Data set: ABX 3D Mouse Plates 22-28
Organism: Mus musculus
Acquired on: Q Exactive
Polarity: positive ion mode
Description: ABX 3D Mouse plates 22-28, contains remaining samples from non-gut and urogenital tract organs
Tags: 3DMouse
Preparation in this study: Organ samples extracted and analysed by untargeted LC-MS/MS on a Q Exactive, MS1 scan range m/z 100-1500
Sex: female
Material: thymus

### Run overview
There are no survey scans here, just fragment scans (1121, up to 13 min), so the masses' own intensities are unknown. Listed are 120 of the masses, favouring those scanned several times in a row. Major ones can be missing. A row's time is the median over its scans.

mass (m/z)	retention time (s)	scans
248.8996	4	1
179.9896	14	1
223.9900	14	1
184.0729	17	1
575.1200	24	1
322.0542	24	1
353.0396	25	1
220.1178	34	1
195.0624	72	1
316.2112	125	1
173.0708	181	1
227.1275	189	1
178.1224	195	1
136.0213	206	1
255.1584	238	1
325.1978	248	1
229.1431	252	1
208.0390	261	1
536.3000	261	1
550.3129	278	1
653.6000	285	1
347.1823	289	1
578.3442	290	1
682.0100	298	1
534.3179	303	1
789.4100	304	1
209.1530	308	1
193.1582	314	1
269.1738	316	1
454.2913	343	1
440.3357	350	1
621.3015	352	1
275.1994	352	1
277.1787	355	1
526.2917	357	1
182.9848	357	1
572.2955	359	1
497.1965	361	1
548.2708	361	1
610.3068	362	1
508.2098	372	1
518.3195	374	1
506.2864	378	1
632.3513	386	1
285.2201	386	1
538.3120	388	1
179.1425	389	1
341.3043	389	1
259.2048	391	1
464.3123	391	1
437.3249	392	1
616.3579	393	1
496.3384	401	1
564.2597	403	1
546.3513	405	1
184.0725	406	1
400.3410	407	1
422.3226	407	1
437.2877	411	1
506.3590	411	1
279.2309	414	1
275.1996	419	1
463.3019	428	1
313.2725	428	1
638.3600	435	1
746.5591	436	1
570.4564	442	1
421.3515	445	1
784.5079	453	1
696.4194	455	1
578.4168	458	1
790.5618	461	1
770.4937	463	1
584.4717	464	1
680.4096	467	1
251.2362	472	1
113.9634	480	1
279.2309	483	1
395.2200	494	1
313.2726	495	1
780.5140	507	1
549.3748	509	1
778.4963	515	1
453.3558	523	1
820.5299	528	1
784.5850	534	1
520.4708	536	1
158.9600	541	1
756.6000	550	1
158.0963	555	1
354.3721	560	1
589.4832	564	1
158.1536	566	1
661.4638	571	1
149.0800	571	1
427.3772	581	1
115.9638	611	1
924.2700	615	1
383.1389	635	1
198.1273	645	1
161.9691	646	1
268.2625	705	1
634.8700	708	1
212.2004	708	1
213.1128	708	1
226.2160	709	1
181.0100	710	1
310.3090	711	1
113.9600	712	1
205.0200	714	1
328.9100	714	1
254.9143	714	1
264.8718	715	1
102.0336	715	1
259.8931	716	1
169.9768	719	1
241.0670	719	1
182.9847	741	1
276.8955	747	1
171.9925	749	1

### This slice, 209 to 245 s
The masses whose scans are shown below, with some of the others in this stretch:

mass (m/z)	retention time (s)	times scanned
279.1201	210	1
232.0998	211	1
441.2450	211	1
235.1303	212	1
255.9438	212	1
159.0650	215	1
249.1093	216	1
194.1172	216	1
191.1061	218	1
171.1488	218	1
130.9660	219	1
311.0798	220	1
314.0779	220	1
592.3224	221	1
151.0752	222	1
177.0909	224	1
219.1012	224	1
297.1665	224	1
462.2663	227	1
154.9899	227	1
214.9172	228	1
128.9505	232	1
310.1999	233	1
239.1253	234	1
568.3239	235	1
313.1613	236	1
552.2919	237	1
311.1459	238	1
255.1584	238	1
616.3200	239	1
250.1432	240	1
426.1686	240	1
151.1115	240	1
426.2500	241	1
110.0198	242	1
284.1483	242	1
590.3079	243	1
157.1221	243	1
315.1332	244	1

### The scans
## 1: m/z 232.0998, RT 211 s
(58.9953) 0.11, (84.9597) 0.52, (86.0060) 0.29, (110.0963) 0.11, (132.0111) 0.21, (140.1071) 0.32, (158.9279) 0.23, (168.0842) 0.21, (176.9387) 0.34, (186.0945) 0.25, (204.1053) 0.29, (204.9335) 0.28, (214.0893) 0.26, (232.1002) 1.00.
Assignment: Ion formula probably C10H18NO3S+. Estimated probability 0.66.
Possible structures for C10H17NO3S [M+H]+ (probability):
  CCCCCC(=O)C1NC(C(=O)O)CS1 (in silico): 17%
  something else: 83%
Fragment ions:
  232.1002: C10H18NO3S+ (precursor)
  214.0893: C10H16NO2S+ (H2O lost)
  204.1053: C9H18NO2S+ (CO lost)
  186.0945: C9H16NOS+ (CH2O2 lost)
  168.0842: C9H14NS+ (CH2O2 + H2O lost)
  140.1071: C8H14NO+ (C2H4O2S lost)
  132.0111: C4H6NO2S+
  110.0963: C7H12N+
  86.0060: C3H4NS+
  58.9953: C2H3S+

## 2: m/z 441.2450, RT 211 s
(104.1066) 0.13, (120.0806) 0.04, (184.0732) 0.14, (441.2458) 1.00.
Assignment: A weak lead: PC 11:0, C19H38NO8P, [M+H]+. The selected precursor is its M+1 isotope peak. Estimated probability 0.52.

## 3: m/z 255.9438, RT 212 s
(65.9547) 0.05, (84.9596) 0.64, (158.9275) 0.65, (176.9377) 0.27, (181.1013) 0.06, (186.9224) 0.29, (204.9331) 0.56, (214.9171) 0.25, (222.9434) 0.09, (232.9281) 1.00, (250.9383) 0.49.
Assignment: Likely inorganic or metal-containing ion. Estimated probability 0.80.

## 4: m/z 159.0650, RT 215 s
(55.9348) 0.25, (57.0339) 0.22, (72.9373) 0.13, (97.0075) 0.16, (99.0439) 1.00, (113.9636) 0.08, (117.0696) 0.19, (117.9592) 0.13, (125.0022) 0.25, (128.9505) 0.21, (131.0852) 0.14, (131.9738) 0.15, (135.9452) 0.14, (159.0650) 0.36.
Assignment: Ion formula probably C7H11O4+.

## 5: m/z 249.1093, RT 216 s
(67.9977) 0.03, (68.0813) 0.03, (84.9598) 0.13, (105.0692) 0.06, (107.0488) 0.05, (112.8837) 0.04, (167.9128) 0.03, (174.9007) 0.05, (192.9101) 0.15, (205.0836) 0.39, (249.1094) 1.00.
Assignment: By mass alone: 107.0488 C7H7O+, 105.0692 C8H9+.

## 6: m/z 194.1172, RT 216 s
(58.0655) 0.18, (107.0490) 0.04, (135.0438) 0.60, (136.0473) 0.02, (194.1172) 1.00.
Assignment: Tentatively (4-carboxyphenyl)methyl-trimethylazanium, C[N+](C)(C)Cc1ccc(C(=O)O)cc1 (C11H16NO2, [M]+). Estimated probability 0.58.
Possible structures for C11H16NO2 [M]+ (probability):
  (4-carboxyphenyl)methyl-trimethylazanium, C[N+](C)(C)Cc1ccc(C(=O)O)cc1: 58%
  (3-carboxyphenyl)methyl-trimethylazanium, C[N+](C)(C)Cc1cccc(C(=O)O)c1: 6%
  something else: 36%
Fragment ions:
  194.1172: C11H16NO2+ (precursor)
  135.0438: C8H7O2+ (C3H9N lost)
  107.0490: C7H7O+ (C4H9NO lost)
  58.0655: C3H8N+

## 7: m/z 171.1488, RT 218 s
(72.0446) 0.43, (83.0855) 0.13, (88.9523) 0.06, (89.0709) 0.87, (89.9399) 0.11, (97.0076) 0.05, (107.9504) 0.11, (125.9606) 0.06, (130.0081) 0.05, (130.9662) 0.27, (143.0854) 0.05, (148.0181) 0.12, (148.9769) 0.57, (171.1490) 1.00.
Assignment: Tentatively 3-Cyclohexyl-1,1-dimethylurea, CN(C)C(=O)NC1CCCCC1 (C9H18N2O, [M+H]+). Estimated probability 0.60.
Possible structures for C9H18N2O [M+H]+ (probability):
  3-Cyclohexyl-1,1-dimethylurea, CN(C)C(=O)NC1CCCCC1: 60%
  something else: 40%
Fragment ions:
  171.1490: C9H19N2O+ (precursor)
  89.0709: C3H9N2O+ (C6H10 lost)
  83.0855: C6H11+ (C3H8N2O lost)
  72.0446: C3H6NO+ (C6H13N lost)

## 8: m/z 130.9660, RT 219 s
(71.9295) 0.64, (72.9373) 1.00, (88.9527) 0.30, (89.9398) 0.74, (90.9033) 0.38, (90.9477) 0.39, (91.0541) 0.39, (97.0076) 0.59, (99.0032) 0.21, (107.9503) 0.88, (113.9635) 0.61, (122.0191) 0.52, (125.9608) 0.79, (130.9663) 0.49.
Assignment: Likely iron adduct ion: FeC2H5NO2+. Estimated probability 0.97.

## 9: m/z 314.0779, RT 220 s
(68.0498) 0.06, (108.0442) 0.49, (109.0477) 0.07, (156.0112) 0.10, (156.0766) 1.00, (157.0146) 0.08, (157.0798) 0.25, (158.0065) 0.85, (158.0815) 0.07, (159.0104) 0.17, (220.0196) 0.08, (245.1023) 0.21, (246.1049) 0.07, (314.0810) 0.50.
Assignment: By mass alone: 156.0766 C6H10N3O2+, 108.0442 C6H6NO+, 68.0498 C4H6N+.

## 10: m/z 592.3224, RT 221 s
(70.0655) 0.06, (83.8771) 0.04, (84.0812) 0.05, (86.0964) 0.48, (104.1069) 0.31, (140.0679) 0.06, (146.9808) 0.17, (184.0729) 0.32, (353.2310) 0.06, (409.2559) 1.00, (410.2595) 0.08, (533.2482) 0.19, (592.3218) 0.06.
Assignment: A weak lead: LPC 18:1;O3, C26H52NO10P, [M+Na]+. Estimated probability 0.54.
Fragment ions:
  592.3218: C26H52NNaO10P+ (precursor)
  533.2482: C23H43NaO10P+ (C3H9N lost)
  409.2559: C21H38NaO6+
  353.2310: C20H33O5+
  146.9808: C2H5NaO4P+
  140.0679: C5H11NNaO2+
  104.1069: C5H14NO+
  86.0964: C5H12N+
  84.0812: C5H10N+
  70.0655: C4H8N+

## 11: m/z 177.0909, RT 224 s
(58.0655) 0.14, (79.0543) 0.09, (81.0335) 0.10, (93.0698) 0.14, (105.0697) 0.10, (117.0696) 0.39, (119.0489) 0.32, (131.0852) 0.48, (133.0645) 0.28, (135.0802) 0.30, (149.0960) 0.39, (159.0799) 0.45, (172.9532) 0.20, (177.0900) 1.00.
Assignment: Ion C11H13O2+, likely [M+H]+ of C11H12O2; structure open. Estimated probability 0.81.
Fragment ions:
  177.0900: C11H13O2+ (precursor)
  159.0799: C11H11O+ (H2O lost)
  149.0960: C10H13O+ (CO lost)
  135.0802: C9H11O+ (C2H2O lost)
  133.0645: C9H9O+ (C2H4O lost)
  131.0852: C10H11+ (CH2O2 lost)
  119.0489: C8H7O+ (C3H6O lost)
  117.0696: C9H9+ (C2H4O2 lost)
  105.0697: C8H9+ (C3H4O2 lost)
  93.0698: C7H9+ (C4H4O2 lost)
  81.0335: C5H5O+ (C6H8O lost)
  79.0543: C6H7+ (C5H6O2 lost)

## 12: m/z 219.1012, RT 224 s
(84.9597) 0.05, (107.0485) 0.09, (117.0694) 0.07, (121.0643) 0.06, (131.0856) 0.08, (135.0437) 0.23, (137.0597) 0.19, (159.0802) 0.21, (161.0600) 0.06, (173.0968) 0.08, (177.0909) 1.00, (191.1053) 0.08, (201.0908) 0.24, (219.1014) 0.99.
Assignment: The ion is C13H15O3+. Estimated probability 1.00.
Fragment ions:
  219.1014: C13H15O3+ (precursor)
  201.0908: C13H13O2+ (H2O lost)
  177.0909: C11H13O2+ (C2H2O lost)
  161.0600: C10H9O2+ (C3H6O lost)
  159.0802: C11H11O+ (C2H4O2 lost)
  137.0597: C8H9O2+ (C5H6O lost)
  135.0437: C8H7O2+ (C5H8O lost)
  131.0856: C10H11+ (C3H4O3 lost)
  121.0643: C8H9O+ (C5H6O2 lost)
  117.0694: C9H9+
  107.0485: C7H7O+

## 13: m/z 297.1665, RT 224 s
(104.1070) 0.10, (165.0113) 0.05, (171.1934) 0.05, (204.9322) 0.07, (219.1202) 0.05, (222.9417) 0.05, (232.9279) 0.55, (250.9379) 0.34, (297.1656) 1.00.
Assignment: Likely inorganic or metal-containing ion. A better scan would help confirm this. Estimated probability 0.78.

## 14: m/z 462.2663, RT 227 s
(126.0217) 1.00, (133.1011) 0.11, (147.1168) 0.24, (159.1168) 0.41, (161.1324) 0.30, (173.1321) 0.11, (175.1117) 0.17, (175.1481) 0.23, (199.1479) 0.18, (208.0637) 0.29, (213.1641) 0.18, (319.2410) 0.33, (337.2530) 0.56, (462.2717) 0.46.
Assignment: Ion formula probably C26H40NO4S+. Estimated probability 0.64.
Fragment ions:
  462.2717: C26H40NO4S+ (precursor)
  337.2530: C24H33O+
  319.2410: C24H31+
  213.1641: C16H21+
  208.0637: C7H14NO4S+
  199.1479: C15H19+
  175.1481: C13H19+
  175.1117: C12H15O+
  173.1321: C13H17+
  161.1324: C12H17+
  159.1168: C12H15+
  147.1168: C11H15+
  133.1011: C10H13+
  126.0217: C2H8NO3S+

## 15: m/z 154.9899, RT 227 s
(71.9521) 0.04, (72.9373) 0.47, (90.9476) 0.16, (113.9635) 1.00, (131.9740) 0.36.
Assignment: Likely inorganic or metal-containing ion. Estimated probability 0.80.

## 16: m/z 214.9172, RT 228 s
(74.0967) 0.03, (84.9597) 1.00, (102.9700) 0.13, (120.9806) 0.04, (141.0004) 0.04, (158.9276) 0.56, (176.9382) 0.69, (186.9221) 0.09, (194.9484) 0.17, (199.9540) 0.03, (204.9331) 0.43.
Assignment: Likely inorganic or metal-containing ion. Estimated probability 0.80.

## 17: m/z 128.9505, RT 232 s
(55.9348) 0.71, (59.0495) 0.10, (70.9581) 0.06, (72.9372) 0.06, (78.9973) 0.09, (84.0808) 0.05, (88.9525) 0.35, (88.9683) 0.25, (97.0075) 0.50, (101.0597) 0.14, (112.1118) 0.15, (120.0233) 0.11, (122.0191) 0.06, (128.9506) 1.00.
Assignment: Likely inorganic or metal-containing ion. Estimated probability 0.80.

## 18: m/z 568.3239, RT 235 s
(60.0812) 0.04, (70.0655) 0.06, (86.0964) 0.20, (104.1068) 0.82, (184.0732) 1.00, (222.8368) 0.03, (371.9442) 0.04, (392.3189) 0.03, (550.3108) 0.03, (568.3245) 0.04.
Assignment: A weak lead: PC 18:1;O2, C26H50NO10P, [M+H]+. Estimated probability 0.83.
Fragment ions:
  568.3245: C26H51NO10P+ (precursor)
  184.0732: C5H15NO4P+
  104.1068: C5H14NO+
  86.0964: C5H12N+
  70.0655: C4H8N+

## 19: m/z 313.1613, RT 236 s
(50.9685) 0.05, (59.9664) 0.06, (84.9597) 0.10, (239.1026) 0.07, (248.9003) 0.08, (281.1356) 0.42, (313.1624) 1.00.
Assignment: Ion formula probably C14H26NaO6+. Estimated probability 0.61.
Fragment ions:
  313.1624: C14H26NaO6+ (precursor)
  281.1356: C13H22NaO5+ (CH4O lost)

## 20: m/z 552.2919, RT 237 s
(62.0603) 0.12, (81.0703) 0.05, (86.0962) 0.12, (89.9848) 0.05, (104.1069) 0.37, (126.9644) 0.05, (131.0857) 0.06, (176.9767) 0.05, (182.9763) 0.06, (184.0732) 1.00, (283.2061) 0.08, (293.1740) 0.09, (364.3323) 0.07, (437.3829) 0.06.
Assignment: By mass alone: 131.0857 C10H11+, 104.1069 C5H14NO+, 86.0962 C5H12N+, 81.0703 C6H9+, 62.0603 C2H8NO+. Possible markers: 104.1069 (choline).

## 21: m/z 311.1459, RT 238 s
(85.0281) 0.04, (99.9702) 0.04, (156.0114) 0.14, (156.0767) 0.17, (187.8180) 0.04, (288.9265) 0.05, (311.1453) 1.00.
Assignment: The ion at 156.0767 would be the monomer if this is a proton-bound dimer. By mass alone: 156.0767 C6H10N3O2+, 85.0281 C4H5O2+.

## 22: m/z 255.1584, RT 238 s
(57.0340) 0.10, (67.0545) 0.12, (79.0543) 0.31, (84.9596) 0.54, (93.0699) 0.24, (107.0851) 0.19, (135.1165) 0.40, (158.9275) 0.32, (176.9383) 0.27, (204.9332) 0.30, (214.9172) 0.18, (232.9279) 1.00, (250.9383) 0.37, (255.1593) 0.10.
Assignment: The ion is C14H23O4+. A better scan would help confirm this. Much of the strong signal is not assigned to this ion.

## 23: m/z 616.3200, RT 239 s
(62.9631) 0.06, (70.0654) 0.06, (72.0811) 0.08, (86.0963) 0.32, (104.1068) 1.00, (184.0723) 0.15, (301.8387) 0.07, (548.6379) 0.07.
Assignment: By mass alone: 104.1068 C5H14NO+, 86.0963 C5H12N+, 72.0811 C4H10N+, 70.0654 C4H8N+. Possible markers: 104.1068 (choline). Candidate ion formulas, none certain: C28H52NNaO10P+, score 0.20.

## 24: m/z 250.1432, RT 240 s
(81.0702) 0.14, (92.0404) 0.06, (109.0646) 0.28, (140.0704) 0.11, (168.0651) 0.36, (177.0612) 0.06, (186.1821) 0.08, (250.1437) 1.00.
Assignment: The ion is C14H20NO3+. Estimated probability 1.00.
Fragment ions:
  250.1437: C14H20NO3+ (precursor)
  168.0651: C8H10NO3+ (C6H10 lost)
  140.0704: C7H10NO2+
  109.0646: C7H9O+
  81.0702: C6H9+

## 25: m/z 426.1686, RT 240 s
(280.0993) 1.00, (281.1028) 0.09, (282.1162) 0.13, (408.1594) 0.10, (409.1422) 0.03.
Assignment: Ion formula probably C19H28N3O6S+. Estimated probability 0.58.
Possible structures for C19H27N3O6S [M+H]+ (probability):
  NC(CCC(=O)NC(CSCCCc1ccccc1)C(=O)NCC(=O)O)C(=O)O: 18%
  something else: 82%
Fragment ions:
  408.1594: C19H26N3O5S+ (H2O lost)
  282.1162: C14H20NO3S+
  280.0993: C14H18NO3S+

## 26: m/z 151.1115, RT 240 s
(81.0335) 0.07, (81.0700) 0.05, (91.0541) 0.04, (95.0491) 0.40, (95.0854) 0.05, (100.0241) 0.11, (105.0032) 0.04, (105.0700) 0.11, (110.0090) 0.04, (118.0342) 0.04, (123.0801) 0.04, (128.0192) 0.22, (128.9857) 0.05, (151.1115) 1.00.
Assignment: The ion is C10H15O+. Estimated probability 1.00.
Possible structures for C10H16O2 [M+H-H2O]+ (probability):
  (5-pentylfuran-2-yl)methanol, CCCCCc1ccc(CO)o1: 5%
  Jasmine lactone, CCC=CCC1CCCC(=O)O1: 5%
  4,5-Epoxy-(E)-2-decenal, CCCCCC1OC1C=CC=O: 3%
  something else: 87%
Fragment ions:
  151.1115: C10H15O+ (precursor)
  123.0801: C8H11O+ (C2H4 lost)
  105.0700: C8H9+ (C2H6O lost)
  95.0854: C7H11+ (C3H4O lost)
  95.0491: C6H7O+ (C4H8 lost)
  91.0541: C7H7+ (C3H8O lost)
  81.0700: C6H9+ (C4H6O lost)
  81.0335: C5H5O+ (C5H10 lost)

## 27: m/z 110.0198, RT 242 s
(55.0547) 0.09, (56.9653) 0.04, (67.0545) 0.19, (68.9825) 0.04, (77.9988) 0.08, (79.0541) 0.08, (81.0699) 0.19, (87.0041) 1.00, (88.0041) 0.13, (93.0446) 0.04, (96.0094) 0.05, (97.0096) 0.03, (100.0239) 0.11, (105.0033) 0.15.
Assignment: Likely inorganic or metal-containing ion. A better scan would help confirm this. Estimated probability 0.89.

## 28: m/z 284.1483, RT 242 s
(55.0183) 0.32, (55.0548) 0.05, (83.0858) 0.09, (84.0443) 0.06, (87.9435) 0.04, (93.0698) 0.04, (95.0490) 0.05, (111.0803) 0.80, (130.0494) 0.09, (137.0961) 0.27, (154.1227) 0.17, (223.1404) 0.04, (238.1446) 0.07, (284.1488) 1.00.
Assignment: Ion formula probably C14H22NO5+. Estimated probability 0.74.
Fragment ions:
  284.1488: C14H22NO5+ (precursor)
  154.1227: C9H16NO+
  137.0961: C9H13O+
  130.0494: C5H8NO3+
  111.0803: C7H11O+
  95.0490: C6H7O+
  93.0698: C7H9+
  84.0443: C4H6NO+
  83.0858: C6H11+
  55.0548: C4H7+
  55.0183: C3H3O+

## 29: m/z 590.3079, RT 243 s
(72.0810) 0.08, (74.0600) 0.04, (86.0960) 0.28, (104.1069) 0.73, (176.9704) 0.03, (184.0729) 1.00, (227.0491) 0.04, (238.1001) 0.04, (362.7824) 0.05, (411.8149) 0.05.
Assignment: Ion formula probably C28H49NO10P+. Estimated probability 0.75.
Fragment ions:
  184.0729: C5H15NO4P+
  104.1069: C5H14NO+
  86.0960: C5H12N+
  72.0810: C4H10N+

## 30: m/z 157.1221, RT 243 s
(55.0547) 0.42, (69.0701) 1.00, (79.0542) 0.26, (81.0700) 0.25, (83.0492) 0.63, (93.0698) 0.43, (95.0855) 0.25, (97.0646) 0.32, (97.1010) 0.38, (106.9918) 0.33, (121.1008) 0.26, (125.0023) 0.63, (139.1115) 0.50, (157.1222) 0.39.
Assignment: Ion C9H17O2+, likely [M+H]+ of C9H16O2; structure open. Estimated probability 0.72.
Possible structures for C9H16O2 [M+H]+ (probability):
  Delta-nonalactone, CCCCC1CCCC(=O)O1: 10%
  something else: 90%
Fragment ions:
  157.1222: C9H17O2+ (precursor)
  139.1115: C9H15O+ (H2O lost)
  121.1008: C9H13+ (2 H2O lost)
  97.1010: C7H13+ (C2H4O2 lost)
  97.0646: C6H9O+ (C3H8O lost)
  95.0855: C7H11+ (C2H6O2 lost)
  93.0698: C7H9+
  83.0492: C5H7O+ (C4H10O lost)
  81.0700: C6H9+ (C3H8O2 lost)
  79.0542: C6H7+
  69.0701: C5H9+ (C4H8O2 lost)
  55.0547: C4H7+

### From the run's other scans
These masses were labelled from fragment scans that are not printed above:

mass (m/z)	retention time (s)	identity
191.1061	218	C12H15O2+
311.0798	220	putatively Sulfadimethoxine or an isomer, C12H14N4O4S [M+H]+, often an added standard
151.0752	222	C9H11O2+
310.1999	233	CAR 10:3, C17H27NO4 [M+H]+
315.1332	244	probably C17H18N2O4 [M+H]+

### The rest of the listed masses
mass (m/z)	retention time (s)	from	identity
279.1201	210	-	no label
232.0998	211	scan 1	tentatively C10H18NO3S+
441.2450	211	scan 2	perhaps an isotope peak of C19H39NO8P+
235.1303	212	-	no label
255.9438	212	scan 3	probably an inorganic or metal-containing ion
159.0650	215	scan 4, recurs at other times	tentatively C7H11O4+ (perhaps background, or a peak's tail)
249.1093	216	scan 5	no label
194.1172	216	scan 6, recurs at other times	tentatively (4-carboxyphenyl)methyl-trimethylazanium, C11H16NO2 [M]+, usually a lab contaminant (perhaps background, or a peak's tail)
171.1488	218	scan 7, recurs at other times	tentatively 3-Cyclohexyl-1,1-dimethylurea, C9H18N2O [M+H]+ (perhaps background, or a peak's tail)
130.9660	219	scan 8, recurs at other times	probably an iron adduct ion (perhaps background, or a peak's tail)
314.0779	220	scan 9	no label
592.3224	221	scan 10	tentatively LPC 18:1;O3, C26H52NO10P [M+Na]+
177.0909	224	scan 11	probably C11H12O2 [M+H]+
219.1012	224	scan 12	C13H15O3+
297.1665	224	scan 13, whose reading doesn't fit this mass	no label
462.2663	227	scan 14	tentatively C26H40NO4S+
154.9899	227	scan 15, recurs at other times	probably an inorganic or metal-containing ion (perhaps background, or a peak's tail)
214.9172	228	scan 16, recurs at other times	probably an inorganic or metal-containing ion (perhaps background, or a peak's tail)
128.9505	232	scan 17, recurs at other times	probably an inorganic or metal-containing ion (perhaps background, or a peak's tail)
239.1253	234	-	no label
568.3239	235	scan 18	tentatively PC 18:1;O2, C26H50NO10P [M+H]+
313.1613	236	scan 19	tentatively C14H26NaO6+
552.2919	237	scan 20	no label
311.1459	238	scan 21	no label
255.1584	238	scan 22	probably C14H23O4+ (the spectrum may be mixed)
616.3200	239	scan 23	no label
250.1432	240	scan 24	C14H20NO3+
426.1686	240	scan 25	tentatively C19H28N3O6S+
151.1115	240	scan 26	C10H15O+
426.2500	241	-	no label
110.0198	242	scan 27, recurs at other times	probably an inorganic or metal-containing ion (perhaps background, or a peak's tail)
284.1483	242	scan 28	tentatively C14H22NO5+
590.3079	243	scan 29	tentatively C28H49NO10P+
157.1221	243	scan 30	probably C9H16O2 [M+H]+